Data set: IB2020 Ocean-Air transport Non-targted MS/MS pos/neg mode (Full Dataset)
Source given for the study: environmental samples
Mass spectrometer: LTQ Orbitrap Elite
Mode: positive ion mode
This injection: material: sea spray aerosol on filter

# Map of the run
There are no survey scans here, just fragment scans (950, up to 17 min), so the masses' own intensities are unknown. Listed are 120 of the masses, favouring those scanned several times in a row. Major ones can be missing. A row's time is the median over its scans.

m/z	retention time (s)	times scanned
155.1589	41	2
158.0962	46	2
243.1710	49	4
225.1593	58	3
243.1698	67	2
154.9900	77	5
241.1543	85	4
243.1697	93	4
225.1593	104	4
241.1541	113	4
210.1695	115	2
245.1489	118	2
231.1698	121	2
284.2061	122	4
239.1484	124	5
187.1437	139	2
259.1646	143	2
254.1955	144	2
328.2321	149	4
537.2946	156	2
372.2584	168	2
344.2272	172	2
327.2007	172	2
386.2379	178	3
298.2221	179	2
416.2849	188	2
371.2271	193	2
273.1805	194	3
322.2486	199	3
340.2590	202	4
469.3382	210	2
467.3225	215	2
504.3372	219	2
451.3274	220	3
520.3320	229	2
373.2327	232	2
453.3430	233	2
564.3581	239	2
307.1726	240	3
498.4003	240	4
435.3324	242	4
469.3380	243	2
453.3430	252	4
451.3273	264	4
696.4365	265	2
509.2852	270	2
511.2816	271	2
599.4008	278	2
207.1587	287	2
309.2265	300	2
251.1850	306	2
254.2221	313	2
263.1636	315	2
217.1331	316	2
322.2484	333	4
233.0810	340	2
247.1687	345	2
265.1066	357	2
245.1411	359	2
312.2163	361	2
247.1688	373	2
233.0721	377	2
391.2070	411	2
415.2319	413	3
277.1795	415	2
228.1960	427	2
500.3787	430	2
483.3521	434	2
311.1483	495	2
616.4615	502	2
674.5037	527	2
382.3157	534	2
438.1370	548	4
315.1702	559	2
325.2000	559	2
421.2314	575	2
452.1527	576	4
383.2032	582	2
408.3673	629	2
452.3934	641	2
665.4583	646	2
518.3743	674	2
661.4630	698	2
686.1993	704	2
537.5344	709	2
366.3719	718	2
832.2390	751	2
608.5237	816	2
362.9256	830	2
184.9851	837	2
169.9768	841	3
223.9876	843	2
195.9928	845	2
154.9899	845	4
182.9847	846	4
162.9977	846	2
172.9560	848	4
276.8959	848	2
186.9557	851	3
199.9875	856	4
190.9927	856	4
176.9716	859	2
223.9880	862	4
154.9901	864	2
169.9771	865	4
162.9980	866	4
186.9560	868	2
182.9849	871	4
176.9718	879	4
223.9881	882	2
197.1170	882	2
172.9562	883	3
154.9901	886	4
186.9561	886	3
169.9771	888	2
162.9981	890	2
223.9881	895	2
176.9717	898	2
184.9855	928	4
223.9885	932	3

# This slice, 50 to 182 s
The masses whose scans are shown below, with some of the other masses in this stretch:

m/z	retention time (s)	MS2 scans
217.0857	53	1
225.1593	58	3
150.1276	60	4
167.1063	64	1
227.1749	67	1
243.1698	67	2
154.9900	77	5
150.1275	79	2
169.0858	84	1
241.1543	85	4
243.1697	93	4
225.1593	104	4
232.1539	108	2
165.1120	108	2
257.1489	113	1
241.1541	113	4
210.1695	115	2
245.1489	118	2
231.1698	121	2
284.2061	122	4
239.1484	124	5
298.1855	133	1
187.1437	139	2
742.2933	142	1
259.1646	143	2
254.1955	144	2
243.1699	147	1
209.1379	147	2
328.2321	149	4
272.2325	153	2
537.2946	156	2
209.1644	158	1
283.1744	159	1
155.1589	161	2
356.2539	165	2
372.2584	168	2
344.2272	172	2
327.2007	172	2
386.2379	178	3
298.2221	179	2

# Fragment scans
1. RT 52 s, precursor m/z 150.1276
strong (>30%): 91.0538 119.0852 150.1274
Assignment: Composition C10H16N+; not identified further. Estimated probability 1.00. Likely class: Benzene and substituted derivatives.
Fragment ions: 150.1274: C10H16N+ (precursor); 119.0852: C9H11+ (CH5N lost); 91.0538: C7H7+ (C3H9N lost)

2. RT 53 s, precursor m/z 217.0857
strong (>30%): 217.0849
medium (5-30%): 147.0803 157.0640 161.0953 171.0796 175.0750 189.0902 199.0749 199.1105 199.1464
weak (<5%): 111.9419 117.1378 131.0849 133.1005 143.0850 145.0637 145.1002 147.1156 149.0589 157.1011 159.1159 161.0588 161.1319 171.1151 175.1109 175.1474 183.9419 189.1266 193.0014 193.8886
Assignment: C13H13O3+; most likely C13H12O3 as [M+H]+. No structure assigned. Estimated probability 0.82.
Fragment ions: 217.0849: C13H13O3+ (precursor); 199.0749: C13H11O2+ (H2O lost); 189.0902: C12H13O2+ (CO lost); 175.0750: C11H11O2+ (C2H2O lost); 171.0796: C12H11O+ (CH2O2 lost); 161.0953: C11H13O+ (C2O2 lost); 161.0588: C10H9O2+ (C3H4O lost); 157.0640: C11H9O+ (C2H4O2 lost); 149.0589: C9H9O2+ (C4H4O lost); 147.0803: C10H11O+ (C3H2O2 lost); 145.1002: C11H13+ (C2O3 lost); 145.0637: C10H9O+ (C3H4O2 lost); 143.0850: C11H11+ (C2H2O3 lost); 133.1005: C10H13+ (C3O3 lost); 131.0849: C10H11+ (C3H2O3 lost)

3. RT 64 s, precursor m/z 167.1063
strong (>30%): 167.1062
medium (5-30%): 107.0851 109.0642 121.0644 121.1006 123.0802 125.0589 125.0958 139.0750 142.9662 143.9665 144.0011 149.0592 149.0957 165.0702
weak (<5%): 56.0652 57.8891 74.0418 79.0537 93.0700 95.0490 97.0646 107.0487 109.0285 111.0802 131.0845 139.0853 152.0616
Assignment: C10H15O2+; most likely C10H14O2 as [M+H]+. No structure assigned. Estimated probability 0.95.
Fragment ions: 167.1062: C10H15O2+ (precursor); 149.0957: C10H13O+ (H2O lost); 139.0750: C8H11O2+ (C2H4 lost); 131.0845: C10H11+ (2 H2O lost); 125.0958: C8H13O+ (C2H2O lost); 125.0589: C7H9O2+ (C3H6 lost); 123.0802: C8H11O+ (C2H4O lost); 121.1006: C9H13+ (CH2O2 lost); 121.0644: C8H9O+ (C2H6O lost); 111.0802: C7H11O+ (C3H4O lost); 109.0642: C7H9O+ (C3H6O lost); 109.0285: C6H5O2+ (C4H10 lost); 107.0851: C8H11+ (C2H4O2 lost); 107.0487: C7H7O+ (C3H8O lost); 97.0646: C6H9O+ (C4H6O lost); 95.0490: C6H7O+ (C4H8O lost); 93.0700: C7H9+ (C3H6O2 lost); 79.0537: C6H7+ (C4H8O2 lost)
Possible structures for C10H14O2 [M+H]+ (probability): Camphorquinone, CC12CCC(C(=O)C1=O)C2(C)C, p=5%; Oxocamphor, CC1(C)C2CCC1(C=O)C(=O)C2, p=4%; C=C(C)C1CC(=O)C2(C)OC2C1, p=4%; 6a-hydroxy-3,6-dimethyl-1,3,3a,4-tetrahydropentalen-2-one, CC1=CCC2C(C)C(=O)CC12O, p=3%; none of these, p=84%

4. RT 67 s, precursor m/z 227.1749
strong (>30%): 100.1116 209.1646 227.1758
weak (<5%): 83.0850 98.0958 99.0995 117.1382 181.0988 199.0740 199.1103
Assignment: Composition C12H23N2O2+; not identified further. Estimated probability 1.00.
Fragment ions: 227.1758: C12H23N2O2+ (precursor); 209.1646: C12H21N2O+ (H2O lost); 100.1116: C6H14N+

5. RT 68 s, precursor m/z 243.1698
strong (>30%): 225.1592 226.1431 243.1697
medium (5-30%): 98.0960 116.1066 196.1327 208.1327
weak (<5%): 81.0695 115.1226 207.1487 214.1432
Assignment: Composition C12H23N2O3+; not identified further. Estimated probability 0.99.
Fragment ions: 243.1697: C12H23N2O3+ (precursor); 226.1431: C12H20NO3+ (NH3 lost); 225.1592: C12H21N2O2+ (H2O lost); 214.1432: C11H20NO3+ (CH3N lost); 208.1327: C12H18NO2+ (H2O + NH3 lost); 207.1487: C12H19N2O+ (2 H2O lost); 196.1327: C11H18NO2+ (CH5NO lost); 116.1066: C6H14NO+; 98.0960: C6H12N+

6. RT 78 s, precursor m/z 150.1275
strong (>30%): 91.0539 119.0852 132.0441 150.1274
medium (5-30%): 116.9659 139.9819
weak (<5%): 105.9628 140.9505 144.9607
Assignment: Composition C10H16N+; not identified further. Estimated probability 1.00. Likely class: Benzene and substituted derivatives.
Fragment ions: 150.1274: C10H16N+ (precursor); 119.0852: C9H11+ (CH5N lost); 91.0539: C7H7+ (C3H9N lost)

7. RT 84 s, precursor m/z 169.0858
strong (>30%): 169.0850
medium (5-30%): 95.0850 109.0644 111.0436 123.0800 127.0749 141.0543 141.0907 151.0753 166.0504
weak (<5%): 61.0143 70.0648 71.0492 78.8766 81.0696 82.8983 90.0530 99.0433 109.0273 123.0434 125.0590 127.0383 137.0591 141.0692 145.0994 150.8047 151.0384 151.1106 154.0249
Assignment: C9H13O3+; most likely C9H12O3 as [M+H]+. No structure assigned. Estimated probability 0.81.
Fragment ions: 169.0850: C9H13O3+ (precursor); 151.0753: C9H11O2+ (H2O lost); 141.0907: C8H13O2+ (CO lost); 141.0543: C7H9O3+ (C2H4 lost); 137.0591: C8H9O2+ (CH4O lost); 127.0749: C7H11O2+ (C2H2O lost); 127.0383: C6H7O3+ (C3H6 lost); 125.0590: C7H9O2+ (C2H4O lost); 123.0800: C8H11O+ (CH2O2 lost); 123.0434: C7H7O2+ (C2H6O lost); 111.0436: C6H7O2+ (C3H6O lost); 109.0644: C7H9O+ (C2H4O2 lost); 109.0273: C6H5O2+ (C3H8O lost); 99.0433: C5H7O2+ (C4H6O lost); 95.0850: C7H11+ (C2H2O3 lost); 81.0696: C6H9+ (C3H4O3 lost); 71.0492: C4H7O+ (C5H6O2 lost)
Possible structures for C9H12O3 [M+H]+ (probability): 3-methyl-2-(3-oxobutyl)-2H-furan-5-one, CC(=O)CCC1OC(=O)C=C1C, p=13%; 3,5-dimethyl-5-(2-oxopropyl)furan-2-one, CC(=O)CC1(C)C=C(C)C(=O)O1, p=4%; 8-oxaspiro[4.5]decane-7,9-dione, O=C1CC2(CCCC2)CC(=O)O1, p=3%; none of these, p=80%

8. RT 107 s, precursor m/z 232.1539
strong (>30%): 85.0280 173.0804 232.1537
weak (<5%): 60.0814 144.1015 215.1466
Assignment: acylcarnitine; CAR 4:0; C11H21NO4; [M+H]+.
Fragment ions: 232.1537: C11H22NO4+ (precursor); 173.0804: C8H13O4+ (C3H9N lost); 144.1015: C7H14NO2+ (C4H8O2 lost); 85.0280: C4H5O2+; 60.0814: C3H10N+

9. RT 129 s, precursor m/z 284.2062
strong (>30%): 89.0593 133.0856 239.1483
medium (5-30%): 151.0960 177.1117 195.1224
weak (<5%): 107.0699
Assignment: C12H30NO6+; most likely C12H26O6 as [M+NH4]+. No structure assigned. Estimated probability 0.92. Likely class: Organooxygen compounds.
Fragment ions: 239.1483: C10H23O6+ (C2H7N lost); 195.1224: C8H19O5+ (C4H11NO lost); 151.0960: C6H15O4+; 133.0856: C6H13O3+; 89.0593: C4H9O2+
Possible structures for C12H26O6 [M+NH4]+ (probability): 3,6,9,12,15-Pentaoxaheptadecan-1-ol, CCOCCOCCOCCOCCOCCO, p=52%; none of these, p=48%

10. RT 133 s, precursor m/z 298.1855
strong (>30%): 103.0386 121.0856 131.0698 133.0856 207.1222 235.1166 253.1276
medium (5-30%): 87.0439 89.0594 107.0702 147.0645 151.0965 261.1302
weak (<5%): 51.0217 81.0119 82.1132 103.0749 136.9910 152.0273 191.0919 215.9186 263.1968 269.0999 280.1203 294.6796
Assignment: C12H28NO7+; most likely C12H24O7 as [M+NH4]+. No structure assigned. Estimated probability 0.97. Likely class: Carboxylic acids and derivatives.
Fragment ions: 253.1276: C10H21O7+ (C2H7N lost); 235.1166: C10H19O6+; 207.1222: C9H19O5+ (C3H9NO2 lost); 151.0965: C6H15O4+; 147.0645: C6H11O4+; 133.0856: C6H13O3+; 131.0698: C6H11O3+; 121.0856: C5H13O3+; 107.0702: C4H11O3+; 103.0749: C5H11O2+; 103.0386: C4H7O3+; 89.0594: C4H9O2+; 87.0439: C4H7O2+
Possible structures for C12H24O7 [M+NH4]+ (probability): CCOC(=O)COCCOCCOCCOCCO, p=48%; none of these, p=52%

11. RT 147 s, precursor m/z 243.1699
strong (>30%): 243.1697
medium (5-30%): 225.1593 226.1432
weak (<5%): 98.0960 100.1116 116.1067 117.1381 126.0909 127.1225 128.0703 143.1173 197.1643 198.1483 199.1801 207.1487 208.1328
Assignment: C12H23N2O3+; most likely C12H22N2O3 as [M+H]+. No structure assigned. Estimated probability 0.85.
Fragment ions: 243.1697: C12H23N2O3+ (precursor); 226.1432: C12H20NO3+ (NH3 lost); 225.1593: C12H21N2O2+ (H2O lost); 208.1328: C12H18NO2+ (H2O + NH3 lost); 207.1487: C12H19N2O+ (2 H2O lost); 199.1801: C11H23N2O+ (CO2 lost); 198.1483: C11H20NO2+ (CH3NO lost); 128.0703: C6H10NO2+; 127.1225: C7H15N2+; 117.1381: C6H17N2+; 100.1116: C6H14N+; 98.0960: C6H12N+
Possible structures for C12H22N2O3 [M+H]+ (probability): NCCCCCCNC(=O)CC=CCC(=O)O (in silico), p=14%; none of these, p=86%

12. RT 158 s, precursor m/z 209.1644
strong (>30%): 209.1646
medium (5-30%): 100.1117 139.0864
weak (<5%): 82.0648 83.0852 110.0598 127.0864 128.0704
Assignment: Composition C12H21N2O+; not identified further. Estimated probability 1.00.
Fragment ions: 209.1646: C12H21N2O+ (precursor); 139.0864: C7H11N2O+ (C5H10 lost); 127.0864: C6H11N2O+ (C6H10 lost); 110.0598: C6H8NO+ (C6H13N lost); 100.1117: C6H14N+; 83.0852: C6H11+

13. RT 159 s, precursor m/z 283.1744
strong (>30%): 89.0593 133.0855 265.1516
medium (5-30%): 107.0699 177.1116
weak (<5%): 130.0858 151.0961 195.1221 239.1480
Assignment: C12H26O7, seen as [M+H]+. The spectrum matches Hexaethylene glycol, OCCOCCOCCOCCOCCOCCO (MSI level 2). (Organic oxygen compounds > Organooxygen compounds).
Fragment ions: 239.1480: C10H23O6+ (C2H4O lost); 195.1221: C8H19O5+ (*OCCOCCOCCOCCO); 177.1116: C8H17O4+ (*CCOCCOCCOCCO); 151.0961: C6H15O4+ (*OCCOCCOCCO); 133.0855: C6H13O3+ (*CCOCCOCCO); 89.0593: C4H9O2+ (*CCOCCO)

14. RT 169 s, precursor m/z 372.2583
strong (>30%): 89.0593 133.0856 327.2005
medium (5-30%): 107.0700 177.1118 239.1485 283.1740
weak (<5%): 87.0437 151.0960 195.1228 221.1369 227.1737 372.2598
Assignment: C16H38NO8+; most likely C16H34O8 as [M+NH4]+. No structure assigned. Estimated probability 0.95. Likely class: Organooxygen compounds.
Fragment ions: 372.2598: C16H38NO8+ (precursor); 327.2005: C14H31O8+ (C2H7N lost); 283.1740: C12H27O7+ (C4H11NO lost); 239.1485: C10H23O6+; 177.1118: C8H17O4+; 133.0856: C6H13O3+; 107.0700: C4H11O3+; 89.0593: C4H9O2+
Possible structures for C16H34O8 [M+NH4]+ (probability): CCOCCOCCOCCOCCOCCOCCOCCO, p=20%; none of these, p=80%

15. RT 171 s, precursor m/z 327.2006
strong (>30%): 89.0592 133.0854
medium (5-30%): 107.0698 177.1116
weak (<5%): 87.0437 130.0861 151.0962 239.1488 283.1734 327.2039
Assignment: Composition C14H31O8+; not identified further. Estimated probability 1.00.
Fragment ions: 327.2039: C14H31O8+ (precursor); 177.1116: C8H17O4+; 133.0854: C6H13O3+; 107.0698: C4H11O3+; 89.0592: C4H9O2+

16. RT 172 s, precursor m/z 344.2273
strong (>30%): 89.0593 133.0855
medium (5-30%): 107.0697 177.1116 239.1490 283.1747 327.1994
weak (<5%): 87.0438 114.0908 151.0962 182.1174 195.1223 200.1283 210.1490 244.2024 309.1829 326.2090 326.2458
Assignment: [M+NH4]+ of C14H30O8: heptaethylene glycol, OCCOCCOCCOCCOCCOCCOCCO. Estimated probability 0.94. Likely class: Organooxygen compounds.
Fragment ions: 327.1994: C14H31O8+ (NH3 lost); 283.1747: C12H27O7+ (*OCCOCCOCCOCCOCCOCCO); 239.1490: C10H23O6+ (*OCCOCCOCCOCCOCCO); 182.1174: C10H16NO2+; 177.1116: C8H17O4+ (*CCOCCOCCOCCO); 133.0855: C6H13O3+ (*CCOCCOCCO); 107.0697: C4H11O3+ (*OCCOCCO); 89.0593: C4H9O2+ (*CCOCCO)
Possible structures for C14H30O8 [M+NH4]+ (probability): heptaethylene glycol, OCCOCCOCCOCCOCCOCCOCCO, p=94%; none of these, p=6%

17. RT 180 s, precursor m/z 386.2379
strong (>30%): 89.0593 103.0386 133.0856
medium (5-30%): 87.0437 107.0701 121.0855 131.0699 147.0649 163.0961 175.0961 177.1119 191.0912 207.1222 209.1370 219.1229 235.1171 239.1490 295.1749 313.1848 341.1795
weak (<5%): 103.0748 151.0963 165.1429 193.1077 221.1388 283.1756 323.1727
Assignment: C16H36NO9+; most likely C16H32O9 as [M+NH4]+. No structure assigned. Estimated probability 0.97.
Fragment ions: 341.1795: C14H29O9+ (C2H7N lost); 313.1848: C13H29O8+ (C3H7NO lost); 295.1749: C13H27O7+ (C3H9NO2 lost); 239.1490: C10H23O6+; 209.1370: C9H21O5+; 207.1222: C9H19O5+; 191.0912: C8H15O5+; 177.1119: C8H17O4+; 175.0961: C8H15O4+; 163.0961: C7H15O4+; 147.0649: C6H11O4+; 133.0856: C6H13O3+; 131.0699: C6H11O3+; 121.0855: C5H13O3+; 107.0701: C4H11O3+; 103.0748: C5H11O2+; 103.0386: C4H7O3+; 89.0593: C4H9O2+; 87.0437: C4H7O2+
Possible structures for C16H32O9 [M+NH4]+ (probability): CCOC(=O)COCCOCCOCCOCCOCCOCCO, p=14%; none of these, p=86%

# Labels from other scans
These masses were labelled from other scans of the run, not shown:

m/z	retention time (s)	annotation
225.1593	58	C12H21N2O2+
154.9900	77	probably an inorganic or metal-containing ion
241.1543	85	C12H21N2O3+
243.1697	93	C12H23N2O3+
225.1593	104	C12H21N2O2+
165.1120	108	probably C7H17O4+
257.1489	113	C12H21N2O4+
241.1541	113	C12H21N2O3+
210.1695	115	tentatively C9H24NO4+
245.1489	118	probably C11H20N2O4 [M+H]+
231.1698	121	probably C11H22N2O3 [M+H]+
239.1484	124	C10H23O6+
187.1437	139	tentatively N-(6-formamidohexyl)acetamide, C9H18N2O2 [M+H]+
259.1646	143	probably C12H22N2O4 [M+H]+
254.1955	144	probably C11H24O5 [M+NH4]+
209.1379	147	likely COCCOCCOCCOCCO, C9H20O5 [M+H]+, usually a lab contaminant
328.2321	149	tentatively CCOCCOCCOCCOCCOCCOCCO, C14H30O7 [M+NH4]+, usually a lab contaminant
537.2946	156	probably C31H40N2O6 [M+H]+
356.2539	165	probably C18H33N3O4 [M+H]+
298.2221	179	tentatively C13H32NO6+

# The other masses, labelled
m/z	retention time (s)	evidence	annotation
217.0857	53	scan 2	probably C13H12O3 [M+H]+
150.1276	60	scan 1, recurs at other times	C10H16N+ (perhaps background, or a peak's tail)
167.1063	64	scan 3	probably C10H14O2 [M+H]+
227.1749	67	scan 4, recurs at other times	C12H23N2O2+ (perhaps background, or a peak's tail)
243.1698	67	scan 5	C12H23N2O3+
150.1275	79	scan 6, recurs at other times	C10H16N+ (perhaps background, or a peak's tail)
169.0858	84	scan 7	probably C9H12O3 [M+H]+
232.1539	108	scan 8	CAR 4:0, C11H21NO4 [M+H]+
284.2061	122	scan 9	probably C12H26O6 [M+NH4]+, in a PEG-type series, so probably a contaminant
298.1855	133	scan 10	probably C12H24O7 [M+NH4]+
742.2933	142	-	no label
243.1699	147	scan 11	probably C12H22N2O3 [M+H]+
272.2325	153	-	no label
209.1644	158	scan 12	C12H21N2O+
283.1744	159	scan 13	putatively Hexaethylene glycol, C12H26O7 [M+H]+, usually a lab contaminant
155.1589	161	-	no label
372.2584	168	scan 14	probably C16H34O8 [M+NH4]+, in a PEG-type series, so probably a contaminant
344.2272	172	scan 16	heptaethylene glycol, C14H30O8 [M+NH4]+, usually a lab contaminant
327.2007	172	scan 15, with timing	probably [M+H]+ of the molecule that gives 344.2272 (heptaethylene glycol), usually a lab contaminant
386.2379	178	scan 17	probably C16H32O9 [M+NH4]+

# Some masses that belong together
- At 172 s, 2 masses probably come from one molecule, heptaethylene glycol (C14H30O8), usually a lab contaminant: 344.2272 [M+NH4]+ and 327.2007 [M+H]+.